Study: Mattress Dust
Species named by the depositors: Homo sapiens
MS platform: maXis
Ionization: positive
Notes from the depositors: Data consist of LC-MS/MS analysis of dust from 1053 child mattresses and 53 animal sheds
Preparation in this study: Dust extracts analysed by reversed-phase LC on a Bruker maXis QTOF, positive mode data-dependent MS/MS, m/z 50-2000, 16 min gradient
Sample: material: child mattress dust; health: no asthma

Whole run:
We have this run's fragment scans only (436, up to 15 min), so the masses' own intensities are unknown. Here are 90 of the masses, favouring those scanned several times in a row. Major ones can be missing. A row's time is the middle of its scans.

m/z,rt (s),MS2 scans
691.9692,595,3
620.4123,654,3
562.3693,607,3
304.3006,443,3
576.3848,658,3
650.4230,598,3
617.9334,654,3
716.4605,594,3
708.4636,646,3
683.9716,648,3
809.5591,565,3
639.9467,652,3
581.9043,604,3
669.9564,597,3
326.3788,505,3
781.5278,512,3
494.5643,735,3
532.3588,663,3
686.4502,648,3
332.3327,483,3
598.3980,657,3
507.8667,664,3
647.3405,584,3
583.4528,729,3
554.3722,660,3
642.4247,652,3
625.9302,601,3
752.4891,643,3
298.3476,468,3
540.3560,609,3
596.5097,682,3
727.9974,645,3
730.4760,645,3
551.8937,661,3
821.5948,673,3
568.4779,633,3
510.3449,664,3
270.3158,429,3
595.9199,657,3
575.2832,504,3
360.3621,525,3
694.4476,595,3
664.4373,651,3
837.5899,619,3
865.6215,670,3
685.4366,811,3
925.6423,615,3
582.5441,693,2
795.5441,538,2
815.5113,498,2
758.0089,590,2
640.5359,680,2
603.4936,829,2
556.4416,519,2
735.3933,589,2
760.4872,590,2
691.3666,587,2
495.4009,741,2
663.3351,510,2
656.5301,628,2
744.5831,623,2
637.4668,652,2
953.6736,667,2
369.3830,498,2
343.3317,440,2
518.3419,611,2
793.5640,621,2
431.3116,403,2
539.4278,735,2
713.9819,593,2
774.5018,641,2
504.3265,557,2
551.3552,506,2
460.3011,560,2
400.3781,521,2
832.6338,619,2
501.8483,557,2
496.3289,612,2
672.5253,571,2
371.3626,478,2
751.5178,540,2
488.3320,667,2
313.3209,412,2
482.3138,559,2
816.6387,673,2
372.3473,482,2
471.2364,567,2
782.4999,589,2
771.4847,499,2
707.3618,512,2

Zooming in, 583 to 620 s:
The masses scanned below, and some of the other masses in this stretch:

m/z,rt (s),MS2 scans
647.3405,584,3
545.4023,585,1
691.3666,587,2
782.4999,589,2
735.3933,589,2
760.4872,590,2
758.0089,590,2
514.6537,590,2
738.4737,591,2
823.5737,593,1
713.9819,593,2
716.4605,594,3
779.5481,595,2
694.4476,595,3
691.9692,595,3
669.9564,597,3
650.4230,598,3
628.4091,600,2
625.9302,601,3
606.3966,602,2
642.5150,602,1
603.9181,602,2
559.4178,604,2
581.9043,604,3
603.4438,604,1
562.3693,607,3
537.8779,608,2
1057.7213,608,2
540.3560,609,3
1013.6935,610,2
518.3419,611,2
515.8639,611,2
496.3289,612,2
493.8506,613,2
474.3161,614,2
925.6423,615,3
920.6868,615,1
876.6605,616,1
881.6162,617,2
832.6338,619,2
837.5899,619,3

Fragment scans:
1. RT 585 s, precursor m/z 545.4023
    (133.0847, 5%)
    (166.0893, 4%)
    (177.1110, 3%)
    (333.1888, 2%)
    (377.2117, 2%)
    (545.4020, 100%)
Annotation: Likely CCCCCCCCCCCCCCOCCOCCOCCOCCOCCOCCOCCO or a close isomer (C28H58O8, [M+Na]+).
Fragment ions:
- m/z 377.2117 C16H34NaO8+ (loss of C12H24)
- m/z 545.4020 C28H58NaO8+ precursor

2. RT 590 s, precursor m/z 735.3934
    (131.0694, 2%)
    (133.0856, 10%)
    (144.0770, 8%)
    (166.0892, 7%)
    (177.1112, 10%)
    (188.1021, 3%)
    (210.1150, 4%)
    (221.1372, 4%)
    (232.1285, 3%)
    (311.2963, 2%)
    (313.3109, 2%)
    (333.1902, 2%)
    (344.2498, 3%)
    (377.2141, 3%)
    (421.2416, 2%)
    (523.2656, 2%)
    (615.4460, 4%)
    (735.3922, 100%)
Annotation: Candidate ion formulas, none certain: C43H61O6P2+ 0.11.

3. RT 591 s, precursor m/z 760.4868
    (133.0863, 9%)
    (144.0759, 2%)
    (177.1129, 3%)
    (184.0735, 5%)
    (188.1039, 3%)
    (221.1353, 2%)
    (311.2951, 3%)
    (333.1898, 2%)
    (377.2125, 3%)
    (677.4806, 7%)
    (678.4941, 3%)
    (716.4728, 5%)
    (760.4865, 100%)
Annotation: The ion is best explained as C43H71NO8P+.
Fragment ions:
- m/z 311.2951 C20H39O2+
- m/z 716.4728 C41H67NO7P+ (loss of C2H4O)
- m/z 760.4865 C43H71NO8P+ precursor

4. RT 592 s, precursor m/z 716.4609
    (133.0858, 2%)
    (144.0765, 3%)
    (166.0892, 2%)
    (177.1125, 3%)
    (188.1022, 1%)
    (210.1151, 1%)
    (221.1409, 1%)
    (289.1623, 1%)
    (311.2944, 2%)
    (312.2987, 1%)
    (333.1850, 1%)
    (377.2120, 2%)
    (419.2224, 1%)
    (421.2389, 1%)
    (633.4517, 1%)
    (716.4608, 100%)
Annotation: Tentative composition C34H70NO12S+. This scan alone may not settle the call.
Fragment ions:
- m/z 166.0892 C6H16NO2S+
- m/z 210.1151 C8H20NO3S+
- m/z 311.2944 C20H39O2+
- m/z 421.2389 C20H37O9+
- m/z 633.4517 C34H65O10+
- m/z 716.4608 C34H70NO12S+ precursor

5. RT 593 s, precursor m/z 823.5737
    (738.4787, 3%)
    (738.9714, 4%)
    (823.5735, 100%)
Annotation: Tentative composition C41H84NaO14+. This ion alone may not settle the call.

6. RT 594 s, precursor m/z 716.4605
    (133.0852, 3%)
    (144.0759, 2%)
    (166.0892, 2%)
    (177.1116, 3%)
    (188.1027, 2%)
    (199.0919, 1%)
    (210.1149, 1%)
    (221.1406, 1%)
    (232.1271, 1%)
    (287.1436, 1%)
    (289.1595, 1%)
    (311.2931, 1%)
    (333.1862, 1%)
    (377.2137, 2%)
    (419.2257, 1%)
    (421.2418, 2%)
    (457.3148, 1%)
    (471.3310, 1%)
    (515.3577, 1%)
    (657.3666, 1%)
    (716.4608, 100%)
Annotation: Tentative composition C34H70NO12S+. This scan alone may not settle the call.
Fragment ions:
- m/z 166.0892 C6H16NO2S+
- m/z 210.1149 C8H20NO3S+
- m/z 311.2931 C20H39O2+
- m/z 421.2418 C20H37O9+
- m/z 716.4608 C34H70NO12S+ precursor

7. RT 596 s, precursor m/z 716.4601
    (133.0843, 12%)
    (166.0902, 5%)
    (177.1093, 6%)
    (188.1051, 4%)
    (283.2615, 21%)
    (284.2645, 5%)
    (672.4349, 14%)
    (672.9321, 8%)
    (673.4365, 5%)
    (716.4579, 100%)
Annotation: Tentative composition C34H70NO12S+. This scan alone may not settle the call.
Fragment ions:
- m/z 166.0902 C6H16NO2S+
- m/z 188.1051 C12H14NO+
- m/z 283.2615 C18H35O2+
- m/z 672.4349 C32H66NO11S+ (loss of C2H4O)
- m/z 716.4579 C34H70NO12S+ precursor

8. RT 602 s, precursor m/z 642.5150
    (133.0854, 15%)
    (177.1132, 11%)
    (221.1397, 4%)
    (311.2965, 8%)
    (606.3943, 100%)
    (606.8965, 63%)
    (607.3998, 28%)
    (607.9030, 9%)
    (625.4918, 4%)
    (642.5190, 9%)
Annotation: Likely formula C33H68O10 ([M+NH4]+, ion C33H72NO10+). Some main peaks are unassigned, so the spectrum may be mixed.

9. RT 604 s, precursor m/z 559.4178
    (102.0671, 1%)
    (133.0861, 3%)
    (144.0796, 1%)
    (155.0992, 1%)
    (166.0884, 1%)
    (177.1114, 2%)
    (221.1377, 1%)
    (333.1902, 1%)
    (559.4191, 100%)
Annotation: Likely formula C29H60O8 ([M+Na]+, ion C29H60NaO8+).
Structure candidates for C29H60O8 [M+Na]+, most likely first:
- CCCCCCCCCCCCCOCCOCCOCCOCCOCCOCCOCCOCC: 0.35
- CCCCCCCCCCCCCCCOCCOCCOCCOCCOCCOCCOCCO: 0.18
- CCCCCCCCCCCCOCC(C)OCC(C)OCC(C)OCCOCCOCCOCCO: 0.07
- CC(C)CCCC(C)CCCC(C)CCOCCOCCOCCOCCOCCOCCOCCO: 0.04
- something else: 0.36

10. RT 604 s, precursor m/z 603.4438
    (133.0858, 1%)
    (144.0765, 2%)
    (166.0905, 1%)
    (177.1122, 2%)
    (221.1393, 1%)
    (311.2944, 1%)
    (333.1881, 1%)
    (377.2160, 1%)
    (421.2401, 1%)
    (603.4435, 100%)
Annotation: Likely formula C31H64O9 ([M+Na]+, ion C31H64NaO9+).
Fragment ions:
- m/z 311.2944 C20H39O2+
- m/z 377.2160 C16H34NaO8+
- m/z 421.2401 C18H38NaO9+ (loss of C13H26)
- m/z 603.4435 C31H64NaO9+ precursor
Structure candidates for C31H64O9 [M+Na]+, most likely first:
- CCCCCCCCCCCCCCCOCCOCCOCCOCCOCCOCCOCCOCCO: 0.28
- CCCCCCCCCCCCCOCCOCCOCCOCCOCCOCCOCCOCCOCC: 0.16
- CCCCCCCCCCCCOCC(C)OCC(C)OCC(C)OCCOCCOCCOCCOCCO: 0.04
- something else: 0.52

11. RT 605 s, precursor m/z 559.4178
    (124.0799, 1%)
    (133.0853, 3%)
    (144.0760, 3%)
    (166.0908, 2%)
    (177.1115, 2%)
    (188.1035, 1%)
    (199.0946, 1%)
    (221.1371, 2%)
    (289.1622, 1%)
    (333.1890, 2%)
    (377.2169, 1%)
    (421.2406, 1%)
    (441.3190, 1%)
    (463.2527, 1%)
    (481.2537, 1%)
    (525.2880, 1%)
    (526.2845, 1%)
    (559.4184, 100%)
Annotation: Likely formula C29H60O8 ([M+Na]+, ion C29H60NaO8+). Class: Organooxygen compounds.
Fragment ions:
- m/z 377.2169 C16H34NaO8+ (loss of C13H26)
- m/z 441.3190 C23H46NaO6+ (loss of C6H14O2)
- m/z 559.4184 C29H60NaO8+ precursor
Structure candidates for C29H60O8 [M+Na]+, most likely first:
- CCCCCCCCCCCCCOCCOCCOCCOCCOCCOCCOCCOCC: 0.36
- CCCCCCCCCCCCCCCOCCOCCOCCOCCOCCOCCOCCO: 0.15
- CCCCCCCCCCCCOCCOCCOCCOCCOCCCCCOCCOCCO: 0.04
- something else: 0.45

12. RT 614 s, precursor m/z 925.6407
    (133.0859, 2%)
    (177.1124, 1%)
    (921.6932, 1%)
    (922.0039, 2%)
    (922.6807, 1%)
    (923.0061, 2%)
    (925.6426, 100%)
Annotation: Tentative composition C46H94NaO16+. This ion alone may not settle the call.

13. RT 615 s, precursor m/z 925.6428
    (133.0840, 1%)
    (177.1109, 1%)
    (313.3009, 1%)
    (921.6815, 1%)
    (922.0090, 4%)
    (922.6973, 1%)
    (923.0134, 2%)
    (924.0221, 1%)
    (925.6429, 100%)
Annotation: Tentative composition C46H94NaO16+. This ion alone may not settle the call.

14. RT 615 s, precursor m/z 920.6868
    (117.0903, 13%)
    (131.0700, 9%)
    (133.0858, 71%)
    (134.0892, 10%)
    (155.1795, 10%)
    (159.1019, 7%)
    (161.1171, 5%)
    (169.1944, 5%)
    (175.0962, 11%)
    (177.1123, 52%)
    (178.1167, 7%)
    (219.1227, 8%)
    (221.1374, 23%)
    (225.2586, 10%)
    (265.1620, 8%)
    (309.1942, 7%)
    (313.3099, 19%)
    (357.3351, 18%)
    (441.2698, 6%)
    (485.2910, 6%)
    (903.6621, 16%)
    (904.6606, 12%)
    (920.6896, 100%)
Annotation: Likely formula C46H94O16 ([M+NH4]+, ion C46H98NO16+).
Fragment ions:
- m/z 117.0903 C6H13O2+
- m/z 131.0700 C6H11O3+
- m/z 155.1795 C11H23+
- m/z 159.1019 C8H15O3+
- m/z 161.1171 C8H17O3+
- m/z 169.1944 C12H25+
- m/z 175.0962 C8H15O4+
- m/z 219.1227 C10H19O5+
- m/z 225.2586 C16H33+
- m/z 265.1620 C12H25O6+
- m/z 313.3099 C20H41O2+
- m/z 357.3351 C22H45O3+
- m/z 441.2698 C20H41O10+
- m/z 903.6621 C46H95O16+ (loss of NH3)
- m/z 904.6606 C45H94NO16+ (loss of CH4)
- m/z 920.6896 C46H98NO16+ precursor
Structure candidates for C46H94O16 [M+NH4]+, most likely first:
- CCCCCCCCCCCCCCCCOCCOCCOCCOCCOCCOCCOCCOCCOCCOCCOCCOCCOCCOCCOCCO: 0.22
- something else: 0.78

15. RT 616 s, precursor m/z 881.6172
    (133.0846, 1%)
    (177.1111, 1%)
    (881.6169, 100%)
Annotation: Tentatively CCCCCCCCCCCCCCCCOCCOCCOCCOCCOCCOCCOCCOCCOCCOCCOCCOCCOCCOCCO or a related isomer (C44H90O15, [M+Na]+). This ion alone may not settle the call.

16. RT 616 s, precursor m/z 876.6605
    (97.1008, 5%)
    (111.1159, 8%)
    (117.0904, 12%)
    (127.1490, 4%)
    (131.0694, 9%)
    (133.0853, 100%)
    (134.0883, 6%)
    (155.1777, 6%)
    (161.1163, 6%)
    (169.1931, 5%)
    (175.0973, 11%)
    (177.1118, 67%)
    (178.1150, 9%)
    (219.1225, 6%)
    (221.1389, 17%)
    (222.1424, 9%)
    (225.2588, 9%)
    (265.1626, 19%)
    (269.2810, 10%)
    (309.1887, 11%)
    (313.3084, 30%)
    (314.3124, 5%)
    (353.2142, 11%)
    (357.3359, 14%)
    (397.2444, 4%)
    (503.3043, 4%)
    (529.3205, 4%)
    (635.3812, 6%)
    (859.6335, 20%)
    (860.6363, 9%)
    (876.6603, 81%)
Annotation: Appears at about the same time as scan 15, and together they fit one molecule, C44H90O15, as [M+Na]+ there and [M+NH4]+ here. Tentatively CCCCCCCCCCCCCCCCOCCOCCOCCOCCOCCOCCOCCOCCOCCOCCOCCOCCOCCOCCO or a related isomer (C44H90O15, [M+NH4]+).
Fragment ions:
- m/z 97.1008 C7H13+
- m/z 111.1159 C8H15+
- m/z 117.0904 C6H13O2+
- m/z 127.1490 C9H19+
- m/z 131.0694 C6H11O3+
- m/z 155.1777 C11H23+
- m/z 161.1163 C8H17O3+
- m/z 169.1931 C12H25+
- m/z 175.0973 C8H15O4+
- m/z 219.1225 C10H19O5+
- m/z 225.2588 C16H33+
- m/z 265.1626 C12H25O6+
- m/z 269.2810 C18H37O+
- m/z 309.1887 C14H29O7+
- m/z 313.3084 C20H41O2+
- m/z 357.3359 C22H45O3+
- m/z 397.2444 C18H37O9+
- m/z 503.3043 C22H47O12+
- m/z 635.3812 C28H59O15+
- m/z 859.6335 C44H91O15+ (loss of NH3)
- m/z 876.6603 C44H94NO15+ precursor
Structure candidates for C44H90O15 [M+NH4]+, most likely first:
- CCCCCCCCCCCCCCCCOCCOCCOCCOCCOCCOCCOCCOCCOCCOCCOCCOCCOCCOCCO: 0.33
- something else: 0.67

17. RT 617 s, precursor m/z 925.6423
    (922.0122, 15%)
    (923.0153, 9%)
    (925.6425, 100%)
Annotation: Appears at about the same time as scan 14, and the two masses fit one molecule, C46H94O16, as [M+NH4]+ there and [M+Na]+ here. So this ion is probably C46H94NaO16+.

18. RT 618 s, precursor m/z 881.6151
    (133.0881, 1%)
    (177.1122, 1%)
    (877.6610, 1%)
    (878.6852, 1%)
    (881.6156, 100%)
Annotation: Composition C44H90NaO15+; not identified further. This ion alone may not settle the call.

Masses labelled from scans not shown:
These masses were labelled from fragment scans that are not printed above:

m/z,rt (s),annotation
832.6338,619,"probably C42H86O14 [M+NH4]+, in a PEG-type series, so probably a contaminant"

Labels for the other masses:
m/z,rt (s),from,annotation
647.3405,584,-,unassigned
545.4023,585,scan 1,"likely CCCCCCCCCCCCCCOCCOCCOCCOCCOCCOCCOCCO or an isomer, C28H58O8 [M+Na]+, usually a lab contaminant"
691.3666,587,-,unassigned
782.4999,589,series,"probably a PEG-type polymer or detergent, in a series with steps of C2H4O"
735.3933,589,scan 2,unassigned
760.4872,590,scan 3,"C43H71NO8P+, in a PEG-type series, so probably a contaminant"
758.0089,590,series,"probably a PEG-type polymer or detergent, in a series with steps of C2H4O"
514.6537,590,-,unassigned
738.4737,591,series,"probably a PEG-type polymer or detergent, in a series with steps of C2H4O"
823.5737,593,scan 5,tentatively C41H84NaO14+
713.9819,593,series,"probably a PEG-type polymer or detergent, in a series with steps of C2H4O"
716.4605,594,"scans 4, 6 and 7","tentatively C34H70NO12S+, in a PEG-type series, so probably a contaminant"
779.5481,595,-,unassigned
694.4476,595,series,"probably a PEG-type polymer or detergent, in a series with steps of C2H4O"
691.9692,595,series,"probably a PEG-type polymer or detergent, in a series with steps of C2H4O"
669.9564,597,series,"probably a PEG-type polymer or detergent, in a series with steps of C2H4O"
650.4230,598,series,"probably a PEG-type polymer or detergent, in a series with steps of C2H4O"
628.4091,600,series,"probably a PEG-type polymer or detergent, in a series with steps of C2H4O"
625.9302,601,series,"probably a PEG-type polymer or detergent, in a series with steps of C2H4O"
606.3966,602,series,"probably a PEG-type polymer or detergent, in a series with steps of C2H4O"
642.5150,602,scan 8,probably C33H68O10 [M+NH4]+ (the spectrum may be mixed)
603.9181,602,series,"probably a PEG-type polymer or detergent, in a series with steps of C2H4O"
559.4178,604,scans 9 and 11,probably C29H60O8 [M+Na]+
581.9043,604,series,"probably a PEG-type polymer or detergent, in a series with steps of C2H4O"
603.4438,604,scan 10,probably C31H64O9 [M+Na]+
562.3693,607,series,"probably a PEG-type polymer or detergent, in a series with steps of C2H4O"
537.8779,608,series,"probably a PEG-type polymer or detergent, in a series with steps of C2H4O"
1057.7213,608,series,"probably a PEG-type polymer or detergent, in a series with steps of C2H4O"
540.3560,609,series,"probably a PEG-type polymer or detergent, in a series with steps of C2H4O"
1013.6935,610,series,"probably a PEG-type polymer or detergent, in a series with steps of C2H4O"
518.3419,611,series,"probably a PEG-type polymer or detergent, in a series with steps of C2H4O"
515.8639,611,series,"probably a PEG-type polymer or detergent, in a series with steps of C2H4O"
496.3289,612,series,"probably a PEG-type polymer or detergent, in a series with steps of C2H4O"
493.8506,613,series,"probably a PEG-type polymer or detergent, in a series with steps of C2H4O"
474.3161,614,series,"probably a PEG-type polymer or detergent, in a series with steps of C2H4O"
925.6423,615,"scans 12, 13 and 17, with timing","probably [M+Na]+ of the molecule that gives 920.6868 (C46H94O16), in a PEG-type series, so probably a contaminant"
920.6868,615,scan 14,"probably C46H94O16 [M+NH4]+, in a PEG-type series, so probably a contaminant"
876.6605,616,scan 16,"tentatively CCCCCCCCCCCCCCCCOCCOCCOCCOCCOCCOCCOCCOCCOCCOCCOCCOCCOCCOCCO or an isomer, C44H90O15 [M+NH4]+, usually a lab contaminant"
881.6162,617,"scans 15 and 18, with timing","probably [M+Na]+ of the molecule that gives 876.6605 (C44H90O15), usually a lab contaminant"
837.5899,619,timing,"probably [M+Na]+ of the molecule that gives 832.6338 (C42H86O14), in a PEG-type series, so probably a contaminant"

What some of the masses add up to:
- At 615 s, 2 masses probably come from one molecule, C46H94O16, in a PEG-type series, so probably a contaminant: 920.6868 [M+NH4]+ and 925.6423 [M+Na]+.
- At 616 s, 2 masses probably come from one molecule, tentatively CCCCCCCCCCCCCCCCOCCOCCOCCOCCOCCOCCOCCOCCOCCOCCOCCOCCOCCOCCO or an isomer (C44H90O15), usually a lab contaminant: 876.6605 [M+NH4]+ and 881.6162 [M+Na]+.
- At 619 s, 2 masses probably come from one molecule, C42H86O14, in a PEG-type series, so probably a contaminant: 832.6338 [M+NH4]+ and 837.5899 [M+Na]+.